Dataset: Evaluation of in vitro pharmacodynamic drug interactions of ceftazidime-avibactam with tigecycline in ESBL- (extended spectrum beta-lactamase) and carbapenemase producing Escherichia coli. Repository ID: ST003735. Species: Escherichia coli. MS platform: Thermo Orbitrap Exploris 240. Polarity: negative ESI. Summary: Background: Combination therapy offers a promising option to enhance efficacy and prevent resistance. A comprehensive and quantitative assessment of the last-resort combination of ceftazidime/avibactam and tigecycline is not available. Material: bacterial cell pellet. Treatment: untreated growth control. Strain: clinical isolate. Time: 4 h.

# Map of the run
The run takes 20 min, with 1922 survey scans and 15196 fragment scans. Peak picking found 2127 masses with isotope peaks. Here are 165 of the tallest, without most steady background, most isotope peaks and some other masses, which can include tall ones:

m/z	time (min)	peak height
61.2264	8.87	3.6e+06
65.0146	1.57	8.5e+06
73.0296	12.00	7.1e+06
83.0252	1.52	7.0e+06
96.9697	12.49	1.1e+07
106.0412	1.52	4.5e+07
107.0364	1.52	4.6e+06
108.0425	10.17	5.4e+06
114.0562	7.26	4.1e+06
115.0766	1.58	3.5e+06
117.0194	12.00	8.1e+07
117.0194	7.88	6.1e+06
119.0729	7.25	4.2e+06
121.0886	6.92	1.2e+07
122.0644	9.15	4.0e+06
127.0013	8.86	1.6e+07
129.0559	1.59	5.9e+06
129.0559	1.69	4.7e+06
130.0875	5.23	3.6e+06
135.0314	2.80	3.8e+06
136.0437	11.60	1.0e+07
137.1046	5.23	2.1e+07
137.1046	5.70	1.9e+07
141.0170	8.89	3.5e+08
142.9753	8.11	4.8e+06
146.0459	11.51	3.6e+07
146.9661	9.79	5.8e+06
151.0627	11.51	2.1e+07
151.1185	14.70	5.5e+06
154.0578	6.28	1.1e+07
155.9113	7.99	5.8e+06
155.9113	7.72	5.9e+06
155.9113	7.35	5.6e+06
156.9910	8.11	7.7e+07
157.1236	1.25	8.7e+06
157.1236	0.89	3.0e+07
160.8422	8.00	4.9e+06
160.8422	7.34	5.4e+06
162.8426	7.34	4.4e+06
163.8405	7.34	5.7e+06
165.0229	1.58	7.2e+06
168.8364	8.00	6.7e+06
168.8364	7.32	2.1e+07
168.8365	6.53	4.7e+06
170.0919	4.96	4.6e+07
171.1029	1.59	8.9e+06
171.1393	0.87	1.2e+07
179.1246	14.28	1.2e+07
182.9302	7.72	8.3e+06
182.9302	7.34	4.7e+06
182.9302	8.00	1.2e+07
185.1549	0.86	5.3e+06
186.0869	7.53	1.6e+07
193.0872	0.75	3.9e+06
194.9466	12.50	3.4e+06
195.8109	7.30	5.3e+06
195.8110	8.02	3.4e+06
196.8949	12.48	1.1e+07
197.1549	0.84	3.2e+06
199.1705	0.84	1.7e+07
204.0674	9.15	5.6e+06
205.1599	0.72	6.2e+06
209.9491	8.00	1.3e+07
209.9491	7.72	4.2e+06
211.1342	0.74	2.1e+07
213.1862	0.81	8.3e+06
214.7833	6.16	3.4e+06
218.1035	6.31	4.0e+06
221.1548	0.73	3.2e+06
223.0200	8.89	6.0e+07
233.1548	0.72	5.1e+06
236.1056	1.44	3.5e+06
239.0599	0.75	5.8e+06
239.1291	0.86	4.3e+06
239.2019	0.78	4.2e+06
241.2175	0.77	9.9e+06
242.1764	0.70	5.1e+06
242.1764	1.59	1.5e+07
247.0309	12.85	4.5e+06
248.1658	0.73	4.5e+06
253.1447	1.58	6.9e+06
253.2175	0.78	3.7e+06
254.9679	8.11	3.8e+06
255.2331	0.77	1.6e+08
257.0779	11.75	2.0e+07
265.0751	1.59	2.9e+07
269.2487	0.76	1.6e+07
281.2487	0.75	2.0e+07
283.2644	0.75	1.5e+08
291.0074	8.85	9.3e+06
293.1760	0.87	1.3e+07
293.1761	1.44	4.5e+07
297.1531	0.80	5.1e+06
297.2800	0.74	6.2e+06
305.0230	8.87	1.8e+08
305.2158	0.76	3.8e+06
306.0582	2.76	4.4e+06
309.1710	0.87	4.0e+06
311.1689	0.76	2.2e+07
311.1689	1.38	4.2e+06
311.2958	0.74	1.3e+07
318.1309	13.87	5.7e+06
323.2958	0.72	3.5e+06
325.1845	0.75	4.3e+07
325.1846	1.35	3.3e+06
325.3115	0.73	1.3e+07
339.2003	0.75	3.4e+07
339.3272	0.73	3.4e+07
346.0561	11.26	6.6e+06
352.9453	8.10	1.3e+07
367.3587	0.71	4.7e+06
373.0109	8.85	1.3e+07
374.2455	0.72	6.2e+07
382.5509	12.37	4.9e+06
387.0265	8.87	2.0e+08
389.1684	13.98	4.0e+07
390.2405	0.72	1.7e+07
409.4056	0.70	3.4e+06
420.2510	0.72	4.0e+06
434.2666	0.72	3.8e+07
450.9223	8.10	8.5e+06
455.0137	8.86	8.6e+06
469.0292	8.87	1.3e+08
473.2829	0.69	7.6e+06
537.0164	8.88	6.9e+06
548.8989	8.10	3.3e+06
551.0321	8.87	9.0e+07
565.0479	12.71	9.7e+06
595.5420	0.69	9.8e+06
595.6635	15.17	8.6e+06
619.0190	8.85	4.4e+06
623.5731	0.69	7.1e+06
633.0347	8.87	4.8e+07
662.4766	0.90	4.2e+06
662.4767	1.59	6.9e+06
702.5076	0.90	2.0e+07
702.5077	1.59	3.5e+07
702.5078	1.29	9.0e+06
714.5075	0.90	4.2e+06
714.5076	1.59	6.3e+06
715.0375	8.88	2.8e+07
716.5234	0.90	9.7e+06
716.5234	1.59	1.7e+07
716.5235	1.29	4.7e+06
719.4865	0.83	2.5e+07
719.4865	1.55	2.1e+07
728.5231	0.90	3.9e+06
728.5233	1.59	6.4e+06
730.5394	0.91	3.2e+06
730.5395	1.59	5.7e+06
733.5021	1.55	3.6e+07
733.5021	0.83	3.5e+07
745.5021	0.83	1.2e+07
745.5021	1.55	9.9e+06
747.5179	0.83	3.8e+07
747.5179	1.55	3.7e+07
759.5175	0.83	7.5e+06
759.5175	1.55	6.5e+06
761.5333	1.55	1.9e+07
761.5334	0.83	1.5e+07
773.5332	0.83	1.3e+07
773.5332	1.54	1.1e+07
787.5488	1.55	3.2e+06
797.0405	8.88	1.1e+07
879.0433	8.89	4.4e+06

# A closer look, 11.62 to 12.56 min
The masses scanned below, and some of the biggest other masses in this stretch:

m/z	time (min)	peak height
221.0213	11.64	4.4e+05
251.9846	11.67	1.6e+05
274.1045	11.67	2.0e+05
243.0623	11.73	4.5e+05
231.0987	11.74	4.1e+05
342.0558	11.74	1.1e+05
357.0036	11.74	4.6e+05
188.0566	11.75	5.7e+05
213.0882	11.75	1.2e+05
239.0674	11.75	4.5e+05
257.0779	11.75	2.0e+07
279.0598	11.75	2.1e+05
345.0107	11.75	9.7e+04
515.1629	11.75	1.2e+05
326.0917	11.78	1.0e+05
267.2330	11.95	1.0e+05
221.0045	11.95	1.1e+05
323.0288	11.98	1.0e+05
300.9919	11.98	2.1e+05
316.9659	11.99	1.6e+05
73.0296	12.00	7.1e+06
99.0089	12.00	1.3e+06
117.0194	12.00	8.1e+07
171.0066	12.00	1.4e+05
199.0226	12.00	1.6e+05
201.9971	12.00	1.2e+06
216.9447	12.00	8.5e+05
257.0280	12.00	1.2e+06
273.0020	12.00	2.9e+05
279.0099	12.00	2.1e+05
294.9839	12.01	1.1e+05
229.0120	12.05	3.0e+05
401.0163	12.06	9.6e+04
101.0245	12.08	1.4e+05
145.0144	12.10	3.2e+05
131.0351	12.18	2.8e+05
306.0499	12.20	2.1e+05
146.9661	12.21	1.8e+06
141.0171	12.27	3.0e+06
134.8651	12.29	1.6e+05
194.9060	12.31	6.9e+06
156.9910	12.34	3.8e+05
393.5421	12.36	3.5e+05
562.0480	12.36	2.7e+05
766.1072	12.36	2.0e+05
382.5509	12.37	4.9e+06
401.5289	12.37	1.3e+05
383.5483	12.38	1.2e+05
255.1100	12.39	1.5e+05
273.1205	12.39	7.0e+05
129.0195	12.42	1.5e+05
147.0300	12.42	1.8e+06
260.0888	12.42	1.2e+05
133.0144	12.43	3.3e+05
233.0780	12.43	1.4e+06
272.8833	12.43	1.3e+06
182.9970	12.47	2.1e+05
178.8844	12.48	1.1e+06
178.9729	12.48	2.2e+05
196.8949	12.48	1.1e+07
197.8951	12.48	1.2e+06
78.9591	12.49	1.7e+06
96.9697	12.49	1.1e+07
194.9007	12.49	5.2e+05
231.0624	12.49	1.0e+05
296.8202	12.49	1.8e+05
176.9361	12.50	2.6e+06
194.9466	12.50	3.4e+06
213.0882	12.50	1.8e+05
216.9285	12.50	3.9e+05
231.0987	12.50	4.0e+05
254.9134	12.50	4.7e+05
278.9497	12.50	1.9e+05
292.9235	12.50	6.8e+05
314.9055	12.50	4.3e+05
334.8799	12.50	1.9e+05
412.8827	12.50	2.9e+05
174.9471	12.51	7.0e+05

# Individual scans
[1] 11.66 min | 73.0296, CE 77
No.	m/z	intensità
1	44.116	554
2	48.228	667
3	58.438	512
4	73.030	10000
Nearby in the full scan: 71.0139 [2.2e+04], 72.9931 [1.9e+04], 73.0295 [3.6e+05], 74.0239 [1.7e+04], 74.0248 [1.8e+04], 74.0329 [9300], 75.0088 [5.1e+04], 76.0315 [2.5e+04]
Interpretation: Tentative composition C3H5O2-. This scan alone may not settle the call.

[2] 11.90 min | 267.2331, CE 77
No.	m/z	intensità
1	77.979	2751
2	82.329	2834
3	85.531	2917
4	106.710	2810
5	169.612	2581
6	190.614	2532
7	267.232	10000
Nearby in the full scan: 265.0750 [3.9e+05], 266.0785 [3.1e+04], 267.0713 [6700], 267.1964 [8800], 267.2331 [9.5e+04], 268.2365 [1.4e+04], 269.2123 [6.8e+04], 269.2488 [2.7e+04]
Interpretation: Tentative composition C17H31O2-. This scan alone may not settle the call. Some main peaks are unassigned, so the spectrum may be mixed.

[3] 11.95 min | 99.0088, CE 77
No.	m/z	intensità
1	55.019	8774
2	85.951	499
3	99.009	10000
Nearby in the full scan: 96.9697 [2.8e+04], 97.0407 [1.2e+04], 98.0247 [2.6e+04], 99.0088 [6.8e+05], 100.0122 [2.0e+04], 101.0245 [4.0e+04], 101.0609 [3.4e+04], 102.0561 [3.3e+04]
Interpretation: Ion C4H3O3-, likely [M-H]- of C4H4O3; structure open. This scan alone may not settle the call. (p = 0.89).
Chance of each structure for C4H4O3 [M-H]-: Succinic anhydride, O=C1CCC(=O)O1 (0.14) | 4-oxooxetane-2-carbaldehyde, O=CC1CC(=O)O1 (0.08) | other (0.78)
Assigned peaks: 99.009 precursor | 55.019 C3H3O- (CO2 lost)

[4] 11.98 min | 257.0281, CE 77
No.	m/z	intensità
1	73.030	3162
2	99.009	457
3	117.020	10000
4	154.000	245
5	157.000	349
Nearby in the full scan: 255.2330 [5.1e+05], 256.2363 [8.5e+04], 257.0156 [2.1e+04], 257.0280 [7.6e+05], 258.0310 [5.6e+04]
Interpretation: No confident formula. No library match.

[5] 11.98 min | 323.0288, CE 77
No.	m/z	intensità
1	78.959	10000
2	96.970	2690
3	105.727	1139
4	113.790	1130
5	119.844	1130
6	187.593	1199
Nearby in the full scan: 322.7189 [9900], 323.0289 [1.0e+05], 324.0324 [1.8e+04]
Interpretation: Tentatively Uridine monophosphate, O=c1nc(O)ccn1C1OC(COP(=O)(O)O)C(O)C1O or a related isomer (C9H13N2O9P, [M-H]-). (p = 0.52).
Chance of each structure for C9H13N2O9P [M-H]-: Uridine monophosphate, O=c1nc(O)ccn1C1OC(COP(=O)(O)O)C(O)C1O (0.36) | pseudouridine 5'-phosphate, O=c1[nH]cc(C2OC(COP(=O)(O)O)C(O)C2O)c(=O)[nH]1 (0.11) | O=c1[nH]cc(C2OC(CO)C(OP(=O)(O)O)C2O)c(=O)[nH]1 (0.03) | other (0.50)
Assigned peaks: 96.970 H2O4P- | 78.959 O3P-

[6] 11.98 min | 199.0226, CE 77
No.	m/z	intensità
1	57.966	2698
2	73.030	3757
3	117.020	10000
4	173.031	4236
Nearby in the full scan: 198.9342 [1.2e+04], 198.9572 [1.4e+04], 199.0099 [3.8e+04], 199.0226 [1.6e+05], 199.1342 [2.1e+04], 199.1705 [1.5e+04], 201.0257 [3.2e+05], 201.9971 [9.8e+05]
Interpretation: Tentative composition C6H8NaO6-. Another ion of the same compound would help confirm this. (p = 0.70).
Assigned peaks: 117.020 C4H5O4- (C2H3NaO2 lost) | 73.030 C3H5O2-

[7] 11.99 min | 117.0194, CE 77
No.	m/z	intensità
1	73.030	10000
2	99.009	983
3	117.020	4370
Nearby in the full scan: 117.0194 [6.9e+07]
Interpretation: Ion C4H5O4-, likely [M-H]- of C4H6O4; structure open. (p = 0.99).
Chance of each structure for C4H6O4 [M-H]-: Succinic acid, O=C(O)CCC(=O)O (0.36) | other (0.64)
Assigned peaks: 117.020 precursor | 99.009 C4H3O3- (H2O lost) | 73.030 C3H5O2- (CO2 lost)

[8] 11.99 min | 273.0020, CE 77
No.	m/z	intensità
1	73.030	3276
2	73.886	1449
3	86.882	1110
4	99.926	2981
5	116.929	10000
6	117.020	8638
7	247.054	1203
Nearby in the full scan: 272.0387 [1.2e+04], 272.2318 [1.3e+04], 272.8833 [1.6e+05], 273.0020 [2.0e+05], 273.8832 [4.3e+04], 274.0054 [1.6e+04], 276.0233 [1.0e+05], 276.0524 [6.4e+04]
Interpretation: No confident formula. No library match.

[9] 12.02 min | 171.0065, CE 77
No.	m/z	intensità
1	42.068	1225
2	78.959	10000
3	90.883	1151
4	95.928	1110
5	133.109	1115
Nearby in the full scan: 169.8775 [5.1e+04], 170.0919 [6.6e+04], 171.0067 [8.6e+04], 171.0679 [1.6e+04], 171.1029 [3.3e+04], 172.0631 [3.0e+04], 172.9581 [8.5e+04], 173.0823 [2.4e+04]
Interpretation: Ion C3H8O6P-, likely [M-H]- of C3H9O6P; structure open. (p = 0.97).
Chance of each structure for C3H9O6P [M-H]-: Glycerol 3-phosphate, O=P(O)(O)OCC(O)CO (0.36) | Glycerol 2-phosphate, O=P(O)(O)OC(CO)CO (0.09) | other (0.55)
Assigned peaks: 78.959 O3P- (C3H8O3 lost)

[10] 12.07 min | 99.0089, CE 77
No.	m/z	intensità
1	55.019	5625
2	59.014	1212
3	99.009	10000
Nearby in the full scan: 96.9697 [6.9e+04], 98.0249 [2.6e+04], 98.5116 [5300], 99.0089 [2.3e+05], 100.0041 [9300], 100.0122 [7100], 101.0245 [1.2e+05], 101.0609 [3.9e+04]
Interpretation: Ion C4H3O3-, likely [M-H]- of C4H4O3; structure open. (p = 0.96).
Chance of each structure for C4H4O3 [M-H]-: Succinic anhydride, O=C1CCC(=O)O1 (0.31) | 2-hydroxybuta-2,3-dienoic acid, C=C=C(O)C(=O)O (0.06) | 4-oxobut-3-enoic acid, O=C=CCC(=O)O (0.04) | 3-methyloxirene-2-carboxylic acid, CC1=C(C(=O)O)O1 (0.04) | other (0.55)
Assigned peaks: 99.009 precursor | 55.019 C3H3O- (CO2 lost)

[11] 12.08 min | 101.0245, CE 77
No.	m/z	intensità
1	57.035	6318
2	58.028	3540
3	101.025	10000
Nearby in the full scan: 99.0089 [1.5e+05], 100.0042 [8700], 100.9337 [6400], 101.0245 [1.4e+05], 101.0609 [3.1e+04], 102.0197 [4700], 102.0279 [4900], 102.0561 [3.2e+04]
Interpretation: Ion C4H5O3-, likely [M-H]- of C4H6O3; structure open. (p = 0.92).
Chance of each structure for C4H6O3 [M-H]-: Acetoacetic acid, CC(=O)CC(=O)O (0.16) | Succinic acid semialdehyde, O=CCCC(=O)O (0.09) | 3-hydroxy-2-methylprop-2-enoic acid, CC(=CO)C(=O)O (0.08) | 2-hydroxy-2-butenoic acid, CC=C(O)C(=O)O (0.05) | other (0.62)
Assigned peaks: 101.025 precursor | 57.035 C3H5O- (CO2 lost)

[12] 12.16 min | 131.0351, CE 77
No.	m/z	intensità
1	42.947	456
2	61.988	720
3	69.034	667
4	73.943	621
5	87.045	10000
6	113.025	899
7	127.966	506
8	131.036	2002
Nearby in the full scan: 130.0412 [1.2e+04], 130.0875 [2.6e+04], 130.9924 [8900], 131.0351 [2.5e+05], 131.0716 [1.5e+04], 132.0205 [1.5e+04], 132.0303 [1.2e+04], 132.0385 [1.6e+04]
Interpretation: Ion formula C5H7O4-; adduct and structure open. (p = 1.00). Likely class: Fatty Acyls.
Assigned peaks: 131.036 precursor | 113.025 C5H5O3- (H2O lost) | 87.045 C4H7O2- (CO2 lost) | 69.034 C4H5O- (CH2O3 lost)

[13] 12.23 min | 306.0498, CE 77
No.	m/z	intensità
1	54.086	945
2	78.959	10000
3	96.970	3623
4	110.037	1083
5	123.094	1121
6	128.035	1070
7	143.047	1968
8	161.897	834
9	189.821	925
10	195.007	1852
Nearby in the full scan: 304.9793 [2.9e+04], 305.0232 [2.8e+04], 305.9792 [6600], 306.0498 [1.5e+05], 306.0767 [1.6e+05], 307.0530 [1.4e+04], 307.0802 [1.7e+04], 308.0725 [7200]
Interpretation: [M-H]- of C9H14N3O7P: 2'-deoxycytidine 5'-monophosphate, Nc1ccn(C2CC(O)C(COP(=O)(O)O)O2)c(=O)n1. (p = 0.91). Likely class: Pyrimidine nucleotides.
Chance of each structure for C9H14N3O7P [M-H]-: 2'-deoxycytidine 5'-monophosphate, Nc1ccn(C2CC(O)C(COP(=O)(O)O)O2)c(=O)n1 (0.91) | other (0.09)
Assigned peaks: 195.007 C5H8O6P- (piece *C1CC(O)C(COP(=O)(O)O)O1) | 143.047 C5H7N2O3- | 128.035 C5H6NO3- | 123.094 C7H11N2- | 96.970 H2O4P- dihydrogen phosphate | 78.959 O3P- metaphosphate

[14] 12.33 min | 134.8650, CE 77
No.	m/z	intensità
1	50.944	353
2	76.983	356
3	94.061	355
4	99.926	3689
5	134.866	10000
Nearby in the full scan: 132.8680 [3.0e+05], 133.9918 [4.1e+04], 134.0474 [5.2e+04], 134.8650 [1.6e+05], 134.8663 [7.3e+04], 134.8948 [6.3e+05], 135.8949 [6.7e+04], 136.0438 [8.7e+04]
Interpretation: Reads as inorganic or metal-containing ion. (p = 0.65) The spectrum may be mixed.

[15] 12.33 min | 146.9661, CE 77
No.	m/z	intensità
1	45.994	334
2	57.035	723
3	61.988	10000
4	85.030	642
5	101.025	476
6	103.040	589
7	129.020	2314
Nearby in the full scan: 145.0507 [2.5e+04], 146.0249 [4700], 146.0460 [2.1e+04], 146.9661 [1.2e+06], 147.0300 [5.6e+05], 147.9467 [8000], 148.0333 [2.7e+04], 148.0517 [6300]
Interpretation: No confident formula. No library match.

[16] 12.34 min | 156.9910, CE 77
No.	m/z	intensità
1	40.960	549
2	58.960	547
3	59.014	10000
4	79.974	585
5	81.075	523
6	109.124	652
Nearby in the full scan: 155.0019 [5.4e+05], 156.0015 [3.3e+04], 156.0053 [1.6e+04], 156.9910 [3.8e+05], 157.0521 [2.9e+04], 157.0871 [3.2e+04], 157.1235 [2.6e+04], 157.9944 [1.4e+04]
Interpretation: Mass differences fit H3PO4 to 59.014. No confident formula. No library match.

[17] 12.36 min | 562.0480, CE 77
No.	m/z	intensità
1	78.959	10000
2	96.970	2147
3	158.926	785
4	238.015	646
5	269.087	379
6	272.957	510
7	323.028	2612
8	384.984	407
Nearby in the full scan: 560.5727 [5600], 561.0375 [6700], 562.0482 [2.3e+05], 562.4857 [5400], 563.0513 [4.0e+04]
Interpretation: Ion C15H22N3O16P2-, likely [M-H]- of C15H23N3O16P2; structure open. (p = 0.98). Likely class: Pyrimidine nucleotides.
Chance of each structure for C15H23N3O16P2 [M-H]-: UDP-4-deoxy-4-formamido-arabinopyranose, O=CNC1COC(OP(=O)(O)OP(=O)(O)OCC2OC(n3ccc(=O)[nH]c3=O)C(O)C2O)C(O)C1O (0.15) | other (0.85)
Assigned peaks: 384.984 C9H11N2O11P2- | 323.028 C9H12N2O9P- | 272.957 C5H7O9P2- | 96.970 H2O4P- | 78.959 O3P-

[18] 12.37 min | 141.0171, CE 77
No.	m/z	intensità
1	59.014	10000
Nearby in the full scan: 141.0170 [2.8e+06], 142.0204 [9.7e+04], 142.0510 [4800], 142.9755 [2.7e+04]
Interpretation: Tentative composition C4H6NaO4-. Another ion of the same compound would help confirm this. (p = 0.71).
Assigned peaks: 59.014 C2H3O2- (C2H3NaO2 lost)

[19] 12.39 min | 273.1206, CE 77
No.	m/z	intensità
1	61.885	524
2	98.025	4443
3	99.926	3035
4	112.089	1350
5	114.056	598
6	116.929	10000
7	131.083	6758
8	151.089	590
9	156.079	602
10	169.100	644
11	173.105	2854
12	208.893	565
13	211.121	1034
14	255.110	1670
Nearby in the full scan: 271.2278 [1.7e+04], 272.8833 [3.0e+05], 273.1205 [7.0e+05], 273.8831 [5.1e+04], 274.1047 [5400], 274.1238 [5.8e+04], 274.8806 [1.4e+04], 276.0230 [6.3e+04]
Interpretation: Ion C10H17N4O5-, likely [M-H]- of C10H18N4O5; structure open. (p = 0.99). Likely class: Carboxylic acids and derivatives.
Chance of each structure for C10H18N4O5 [M-H]-: 5-carbamimidamido-2-(3-carboxypropanoylamino)pentanoic acid, NC(N)=NCCCC(NC(=O)CCC(=O)O)C(=O)O (0.37) | other (0.63)
Assigned peaks: 255.110 C10H15N4O4- (H2O lost) | 211.121 C9H15N4O2- (CH2O3 lost) | 173.105 C6H13N4O2- | 156.079 C6H10N3O2- | 151.089 C8H11N2O- | 131.083 C5H11N2O2- | 114.056 C5H8NO2- | 112.089 C5H10N3- | 98.025 C4H4NO2-

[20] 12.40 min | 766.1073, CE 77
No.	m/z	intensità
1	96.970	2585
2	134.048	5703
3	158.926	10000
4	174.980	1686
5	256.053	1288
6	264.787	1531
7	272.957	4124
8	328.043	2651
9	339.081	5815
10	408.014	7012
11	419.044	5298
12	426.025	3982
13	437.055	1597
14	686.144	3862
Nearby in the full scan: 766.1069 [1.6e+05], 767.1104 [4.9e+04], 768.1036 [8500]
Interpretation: Likely Coenzyme a, CC(C)(COP(=O)(O)OP(=O)(O)OCC1OC(n2cnc3c(N)ncnc32)C(O)C1OP(=O)(O)O)C(O)C(=O)NCCC(=O)NCCS (C21H36N7O16P3S, [M-H]-). (p = 0.75).
Chance of each structure for C21H36N7O16P3S [M-H]-: Coenzyme a, CC(C)(COP(=O)(O)OP(=O)(O)OCC1OC(n2cnc3c(N)ncnc32)C(O)C1OP(=O)(O)O)C(O)C(=O)NCCC(=O)NCCS (0.75) | other (0.25)
Assigned peaks: 686.144 C21H34N7O13P2S- (HPO3 lost) | 174.980 C5H4O5P- | 134.048 C5H4N5- deprotonated adenine | 96.970 H2O4P- dihydrogen phosphate

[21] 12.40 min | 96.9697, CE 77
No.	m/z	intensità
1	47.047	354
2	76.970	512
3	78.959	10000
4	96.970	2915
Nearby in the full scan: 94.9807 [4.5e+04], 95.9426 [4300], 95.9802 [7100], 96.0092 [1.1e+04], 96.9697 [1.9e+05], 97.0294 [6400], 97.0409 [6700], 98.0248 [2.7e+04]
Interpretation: Ion formula H2O4P-; adduct and structure open. Possibly formed in the source. (p = 0.95).
Assigned peaks: 96.970 precursor | 78.959 O3P- (H2O lost)

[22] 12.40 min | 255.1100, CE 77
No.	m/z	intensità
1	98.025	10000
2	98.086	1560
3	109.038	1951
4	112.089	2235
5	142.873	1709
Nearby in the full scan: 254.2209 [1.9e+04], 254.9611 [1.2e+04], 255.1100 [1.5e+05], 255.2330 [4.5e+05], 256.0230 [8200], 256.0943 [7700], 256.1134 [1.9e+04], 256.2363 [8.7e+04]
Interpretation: Comes out with scan 19, and together they fit one molecule, C10H18N4O5, as [M-H]- there and [M-H-H2O]- here. So this ion is probably C10H15N4O4-.
Chance of each structure for C10H16N4O4 [M-H]-: 1,4,8,11-tetrazacyclotetradecane-2,5,9,12-tetrone, O=C1CCNC(=O)CNC(=O)CCNC(=O)CN1 (0.14) | other (0.86)
Assigned peaks: 112.089 C5H10N3- | 98.025 C4H4NO2-

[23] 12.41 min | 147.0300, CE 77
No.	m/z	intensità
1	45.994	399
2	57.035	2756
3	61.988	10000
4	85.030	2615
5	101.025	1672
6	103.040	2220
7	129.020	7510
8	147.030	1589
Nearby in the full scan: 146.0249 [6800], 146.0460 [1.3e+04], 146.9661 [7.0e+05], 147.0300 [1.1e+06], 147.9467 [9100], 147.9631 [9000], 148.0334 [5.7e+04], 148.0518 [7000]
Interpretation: Ion formula C5H7O5-; adduct and structure open. (p = 1.00). Likely class: Hydroxy acids and derivatives.
Assigned peaks: 147.030 precursor | 129.020 C5H5O4- (H2O lost) | 103.040 C4H7O3- (CO2 lost) | 101.025 C4H5O3- (CH2O2 lost) | 85.030 C4H5O2- (CH2O3 lost) | 57.035 C3H5O- (C2H2O4 lost)

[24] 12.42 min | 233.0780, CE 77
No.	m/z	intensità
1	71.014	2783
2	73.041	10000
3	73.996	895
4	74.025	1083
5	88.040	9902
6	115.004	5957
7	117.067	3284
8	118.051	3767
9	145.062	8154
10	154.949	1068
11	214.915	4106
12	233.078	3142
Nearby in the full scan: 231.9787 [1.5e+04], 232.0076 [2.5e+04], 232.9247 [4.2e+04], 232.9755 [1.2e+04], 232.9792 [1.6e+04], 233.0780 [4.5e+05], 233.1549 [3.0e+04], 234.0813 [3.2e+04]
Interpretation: Tentatively Thr-Asp, CC(O)C(N)C(=O)NC(CC(=O)O)C(=O)O or a related isomer (C8H14N2O6, [M-H]-). (p = 0.52). Likely class: Carboxylic acids and derivatives.
Assigned peaks: 233.078 precursor | 145.062 C5H9N2O3- (C3H4O3 lost) | 118.051 C4H8NO3- | 117.067 C4H9N2O2- | 115.004 C4H3O4- | 88.040 C3H6NO2- | 74.025 C2H4NO2- | 73.041 C2H5N2O- | 71.014 C3H3O2-

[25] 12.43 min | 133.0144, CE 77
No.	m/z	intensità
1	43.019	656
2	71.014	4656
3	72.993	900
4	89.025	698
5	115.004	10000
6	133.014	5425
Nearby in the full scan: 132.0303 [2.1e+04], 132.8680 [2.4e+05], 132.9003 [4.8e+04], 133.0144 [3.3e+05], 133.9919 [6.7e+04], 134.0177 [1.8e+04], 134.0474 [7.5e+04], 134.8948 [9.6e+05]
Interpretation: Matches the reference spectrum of Malic acid. Formula C4H6O5, ion [M-H]-, structure OC(=O)CC(O)C(=O)O.
Assigned peaks: 133.014 precursor | 115.004 C4H3O4- (H2O lost) | 89.025 C3H5O3- (CO2 lost) | 72.993 C2HO3- (C2H4O2 lost) | 71.014 C3H3O2- (CH2O3 lost) | 43.019 C2H3O- (C2H2O4 lost)

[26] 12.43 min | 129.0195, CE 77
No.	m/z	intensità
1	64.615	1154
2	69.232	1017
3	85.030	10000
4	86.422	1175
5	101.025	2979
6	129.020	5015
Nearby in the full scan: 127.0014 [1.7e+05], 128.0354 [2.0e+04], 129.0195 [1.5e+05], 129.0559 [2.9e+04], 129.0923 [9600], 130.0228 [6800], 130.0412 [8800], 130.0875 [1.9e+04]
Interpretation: Ion C5H5O4-, likely [M-H]- of C5H6O4; structure open. (p = 0.97).
Chance of each structure for C5H6O4 [M-H]-: 2,5-dioxopentanoic acid, O=CCCC(=O)C(=O)O (0.10) | Acetylpyruvic acid, CC(=O)CC(=O)C(=O)O (0.04) | other (0.86)
Assigned peaks: 129.020 precursor | 101.025 C4H5O3- (CO lost) | 85.030 C4H5O2- (CO2 lost)

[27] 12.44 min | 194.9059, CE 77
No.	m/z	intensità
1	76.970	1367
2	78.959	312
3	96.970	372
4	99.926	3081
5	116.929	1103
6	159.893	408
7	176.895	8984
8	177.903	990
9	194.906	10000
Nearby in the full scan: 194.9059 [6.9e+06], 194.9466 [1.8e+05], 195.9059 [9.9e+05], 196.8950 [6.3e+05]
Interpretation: Reads as inorganic or metal-containing ion. (p = 0.80)

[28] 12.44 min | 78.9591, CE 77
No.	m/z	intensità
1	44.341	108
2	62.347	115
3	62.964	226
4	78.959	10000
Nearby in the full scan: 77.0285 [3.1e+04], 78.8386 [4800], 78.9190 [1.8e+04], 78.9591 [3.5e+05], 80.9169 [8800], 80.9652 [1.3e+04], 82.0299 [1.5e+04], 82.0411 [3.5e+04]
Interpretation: Elutes with scan 21, whose fragments include this mass, so it may be a piece broken off in the ion source. Without that clue: Tentative composition CClO2-. This scan alone may not settle the call.

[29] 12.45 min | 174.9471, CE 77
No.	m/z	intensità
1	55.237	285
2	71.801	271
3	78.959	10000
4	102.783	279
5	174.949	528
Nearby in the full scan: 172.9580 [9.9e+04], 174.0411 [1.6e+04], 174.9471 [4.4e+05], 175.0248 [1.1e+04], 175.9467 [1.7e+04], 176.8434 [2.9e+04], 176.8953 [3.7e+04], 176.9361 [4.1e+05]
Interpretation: Reads as inorganic or metal-containing ion. This scan alone may not settle the call. (p = 0.78)

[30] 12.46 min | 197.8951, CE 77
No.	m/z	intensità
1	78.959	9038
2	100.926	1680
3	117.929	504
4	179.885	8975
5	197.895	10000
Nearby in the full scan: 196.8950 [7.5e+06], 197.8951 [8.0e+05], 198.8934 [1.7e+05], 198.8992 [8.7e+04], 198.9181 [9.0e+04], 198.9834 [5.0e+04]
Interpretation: Reads as inorganic or metal-containing ion. (p = 0.80)

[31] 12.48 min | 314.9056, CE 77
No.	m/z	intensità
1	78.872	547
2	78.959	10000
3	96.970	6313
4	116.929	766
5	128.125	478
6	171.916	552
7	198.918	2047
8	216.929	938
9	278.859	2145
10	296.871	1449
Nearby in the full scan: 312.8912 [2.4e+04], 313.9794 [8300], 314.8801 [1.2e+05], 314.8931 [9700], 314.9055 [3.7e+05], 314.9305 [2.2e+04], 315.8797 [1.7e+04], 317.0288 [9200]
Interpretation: Reads as inorganic or metal-containing ion. (p = 0.80)

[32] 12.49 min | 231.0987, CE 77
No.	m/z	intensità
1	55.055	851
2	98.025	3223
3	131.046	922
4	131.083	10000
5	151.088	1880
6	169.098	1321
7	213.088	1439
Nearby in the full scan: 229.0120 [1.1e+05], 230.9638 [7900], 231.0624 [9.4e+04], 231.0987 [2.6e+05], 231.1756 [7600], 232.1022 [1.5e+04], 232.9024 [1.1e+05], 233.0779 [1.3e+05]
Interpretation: Tentatively N2-Succinyl-ornithine, NCCCC(NC(=O)CCC(=O)O)C(=O)O (C9H16N2O5, [M-H]-). (p = 0.59).
Chance of each structure for C9H16N2O5 [M-H]-: N2-Succinyl-ornithine, NCCCC(NC(=O)CCC(=O)O)C(=O)O (0.59) | other (0.41)
Assigned peaks: 213.088 C9H13N2O4- (H2O lost) | 169.098 C8H13N2O2- (CH2O3 lost) | 151.088 C8H11N2O- (CH4O4 lost) | 131.083 C5H11N2O2- | 131.046 C4H7N2O3- | 98.025 C4H4NO2- | 55.055 C4H7-

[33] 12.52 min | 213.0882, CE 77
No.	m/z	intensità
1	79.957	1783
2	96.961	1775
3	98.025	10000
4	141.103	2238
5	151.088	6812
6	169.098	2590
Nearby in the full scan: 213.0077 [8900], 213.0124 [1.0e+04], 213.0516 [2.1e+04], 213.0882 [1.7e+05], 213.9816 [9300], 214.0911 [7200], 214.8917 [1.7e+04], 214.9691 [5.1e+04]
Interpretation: Comes out with scan 32, and the two masses fit one molecule, C9H16N2O5, as [M-H]- there and [M-H-H2O]- here. So this ion is probably C9H13N2O4-.
Chance of each structure for C9H14N2O4 [M-H]-: 5-amino-2-(2,5-dioxopyrrolidin-1-yl)pentanoic acid, NCCCC(C(=O)O)N1C(=O)CCC1=O (0.29) | 4-oxo-4-[(2-oxopiperidin-3-yl)amino]butanoic acid, O=C(O)CCC(=O)NC1CCCNC1=O (0.16) | 5-amino-2-[[(E)-4-oxobut-2-enoyl]amino]pentanoic acid, NCCCC(NC(=O)C=CC=O)C(=O)O (0.05) | other (0.50)
Assigned peaks: 169.098 C8H13N2O2- (CO2 lost) | 151.088 C8H11N2O- (CH2O3 lost) | 141.103 C7H13N2O- (C2O3 lost) | 98.025 C4H4NO2-

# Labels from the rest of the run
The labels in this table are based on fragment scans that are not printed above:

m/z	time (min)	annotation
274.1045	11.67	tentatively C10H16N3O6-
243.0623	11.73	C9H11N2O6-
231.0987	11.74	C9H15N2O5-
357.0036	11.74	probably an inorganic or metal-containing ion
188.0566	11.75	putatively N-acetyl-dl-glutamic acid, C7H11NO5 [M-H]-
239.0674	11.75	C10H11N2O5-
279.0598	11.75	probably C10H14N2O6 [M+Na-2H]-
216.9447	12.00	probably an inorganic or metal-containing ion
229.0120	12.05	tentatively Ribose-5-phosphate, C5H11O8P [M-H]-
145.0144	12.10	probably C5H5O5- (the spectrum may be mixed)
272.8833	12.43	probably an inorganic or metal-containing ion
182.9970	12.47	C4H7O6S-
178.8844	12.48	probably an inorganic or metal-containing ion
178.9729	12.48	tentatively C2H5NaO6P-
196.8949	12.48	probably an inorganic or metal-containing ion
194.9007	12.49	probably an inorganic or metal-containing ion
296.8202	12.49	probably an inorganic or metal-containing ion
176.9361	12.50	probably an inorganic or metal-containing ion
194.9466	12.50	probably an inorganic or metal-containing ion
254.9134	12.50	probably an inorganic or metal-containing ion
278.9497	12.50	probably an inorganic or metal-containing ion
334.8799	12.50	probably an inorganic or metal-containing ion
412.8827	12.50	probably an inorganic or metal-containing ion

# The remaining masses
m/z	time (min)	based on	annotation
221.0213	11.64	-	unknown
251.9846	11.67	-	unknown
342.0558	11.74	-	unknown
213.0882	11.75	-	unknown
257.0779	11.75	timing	probably [M-H]- of the molecule that gives 279.0598 (C10H14N2O6)
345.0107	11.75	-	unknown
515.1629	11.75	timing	probably [2M-H]- of the molecule that gives 279.0598 (C10H14N2O6)
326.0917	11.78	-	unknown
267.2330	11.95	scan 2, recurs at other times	tentatively C17H31O2- (the spectrum may be mixed) (perhaps background, or a peak's tail)
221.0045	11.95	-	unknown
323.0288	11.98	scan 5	tentatively Uridine monophosphate or an isomer, C9H13N2O9P [M-H]-
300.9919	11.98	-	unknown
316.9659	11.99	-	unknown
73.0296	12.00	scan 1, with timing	C3H5O2-, probably an in-source fragment of the molecule that gives 117.0194 (C4H6O4)
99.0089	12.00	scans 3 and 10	probably C4H4O3 [M-H]-
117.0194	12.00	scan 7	probably C4H6O4 [M-H]-
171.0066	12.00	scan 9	probably C3H9O6P [M-H]-
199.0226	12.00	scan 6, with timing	probably [M-H+CH3COONa]- of the molecule that gives 117.0194 (C4H6O4)
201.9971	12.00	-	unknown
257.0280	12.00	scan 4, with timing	probably [2M+Na-2H]- of the molecule that gives 117.0194 (C4H6O4)
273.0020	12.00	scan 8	unknown
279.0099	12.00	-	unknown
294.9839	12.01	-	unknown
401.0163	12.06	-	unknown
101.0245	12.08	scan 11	probably C4H6O3 [M-H]-
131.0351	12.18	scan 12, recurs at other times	C5H7O4- (perhaps background, or a peak's tail)
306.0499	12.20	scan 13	2'-deoxycytidine 5'-monophosphate, C9H14N3O7P [M-H]-
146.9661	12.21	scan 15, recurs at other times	unknown (perhaps background, or a peak's tail)
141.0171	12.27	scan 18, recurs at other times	tentatively C4H6NaO4- (perhaps background, or a peak's tail)
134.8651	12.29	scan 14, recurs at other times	probably an inorganic or metal-containing ion (perhaps background, or a peak's tail)
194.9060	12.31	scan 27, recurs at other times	probably an inorganic or metal-containing ion (perhaps background, or a peak's tail)
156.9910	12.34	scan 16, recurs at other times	unknown (perhaps background, or a peak's tail)
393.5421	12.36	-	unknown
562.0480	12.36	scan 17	probably C15H23N3O16P2 [M-H]-
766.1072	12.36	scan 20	likely Coenzyme a, C21H36N7O16P3S [M-H]-
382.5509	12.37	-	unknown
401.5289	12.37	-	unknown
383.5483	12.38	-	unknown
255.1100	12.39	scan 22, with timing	probably [M-H-H2O]- of the molecule that gives 273.1205 (C10H18N4O5)
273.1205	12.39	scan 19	probably C10H18N4O5 [M-H]-
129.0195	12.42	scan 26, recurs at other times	probably C5H6O4 [M-H]- (perhaps background, or a peak's tail)
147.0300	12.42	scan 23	C5H7O5-
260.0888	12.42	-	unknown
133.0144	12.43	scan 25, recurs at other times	putatively Malic acid, C4H6O5 [M-H]- (perhaps background, or a peak's tail)
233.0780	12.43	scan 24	tentatively Thr-Asp or an isomer, C8H14N2O6 [M-H]-
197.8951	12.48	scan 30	probably an inorganic or metal-containing ion
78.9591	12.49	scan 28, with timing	CClO2-, probably an in-source fragment of the molecule that gives 96.9697 (H2O4P-)
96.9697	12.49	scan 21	probably H2O4P-
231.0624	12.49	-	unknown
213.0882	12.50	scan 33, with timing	probably [M-H-H2O]- of the molecule that gives 231.0987 (tentatively N2-Succinyl-ornithine)
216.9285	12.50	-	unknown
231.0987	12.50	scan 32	tentatively N2-Succinyl-ornithine, C9H16N2O5 [M-H]-
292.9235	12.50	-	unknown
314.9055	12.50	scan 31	probably an inorganic or metal-containing ion
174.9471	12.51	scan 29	probably an inorganic or metal-containing ion

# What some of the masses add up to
- At 11.75 min, 3 masses probably come from one molecule, C10H14N2O6: 279.0598 [M+Na-2H]-, 257.0779 [M-H]- and 515.1629 [2M-H]-.
- At 12.00 min, 4 masses probably come from one molecule, C4H6O4: 117.0194 [M-H]-, 199.0226 [M-H+CH3COONa]-, 257.0280 [2M+Na-2H]- and 73.0296 fragment.
- At 12.39 min, 2 masses probably come from one molecule, C10H18N4O5: 273.1205 [M-H]- and 255.1100 [M-H-H2O]-.
- At 12.50 min, 2 masses probably come from one molecule, tentatively N2-Succinyl-ornithine (C9H16N2O5): 231.0987 [M-H]- and 213.0882 [M-H-H2O]-.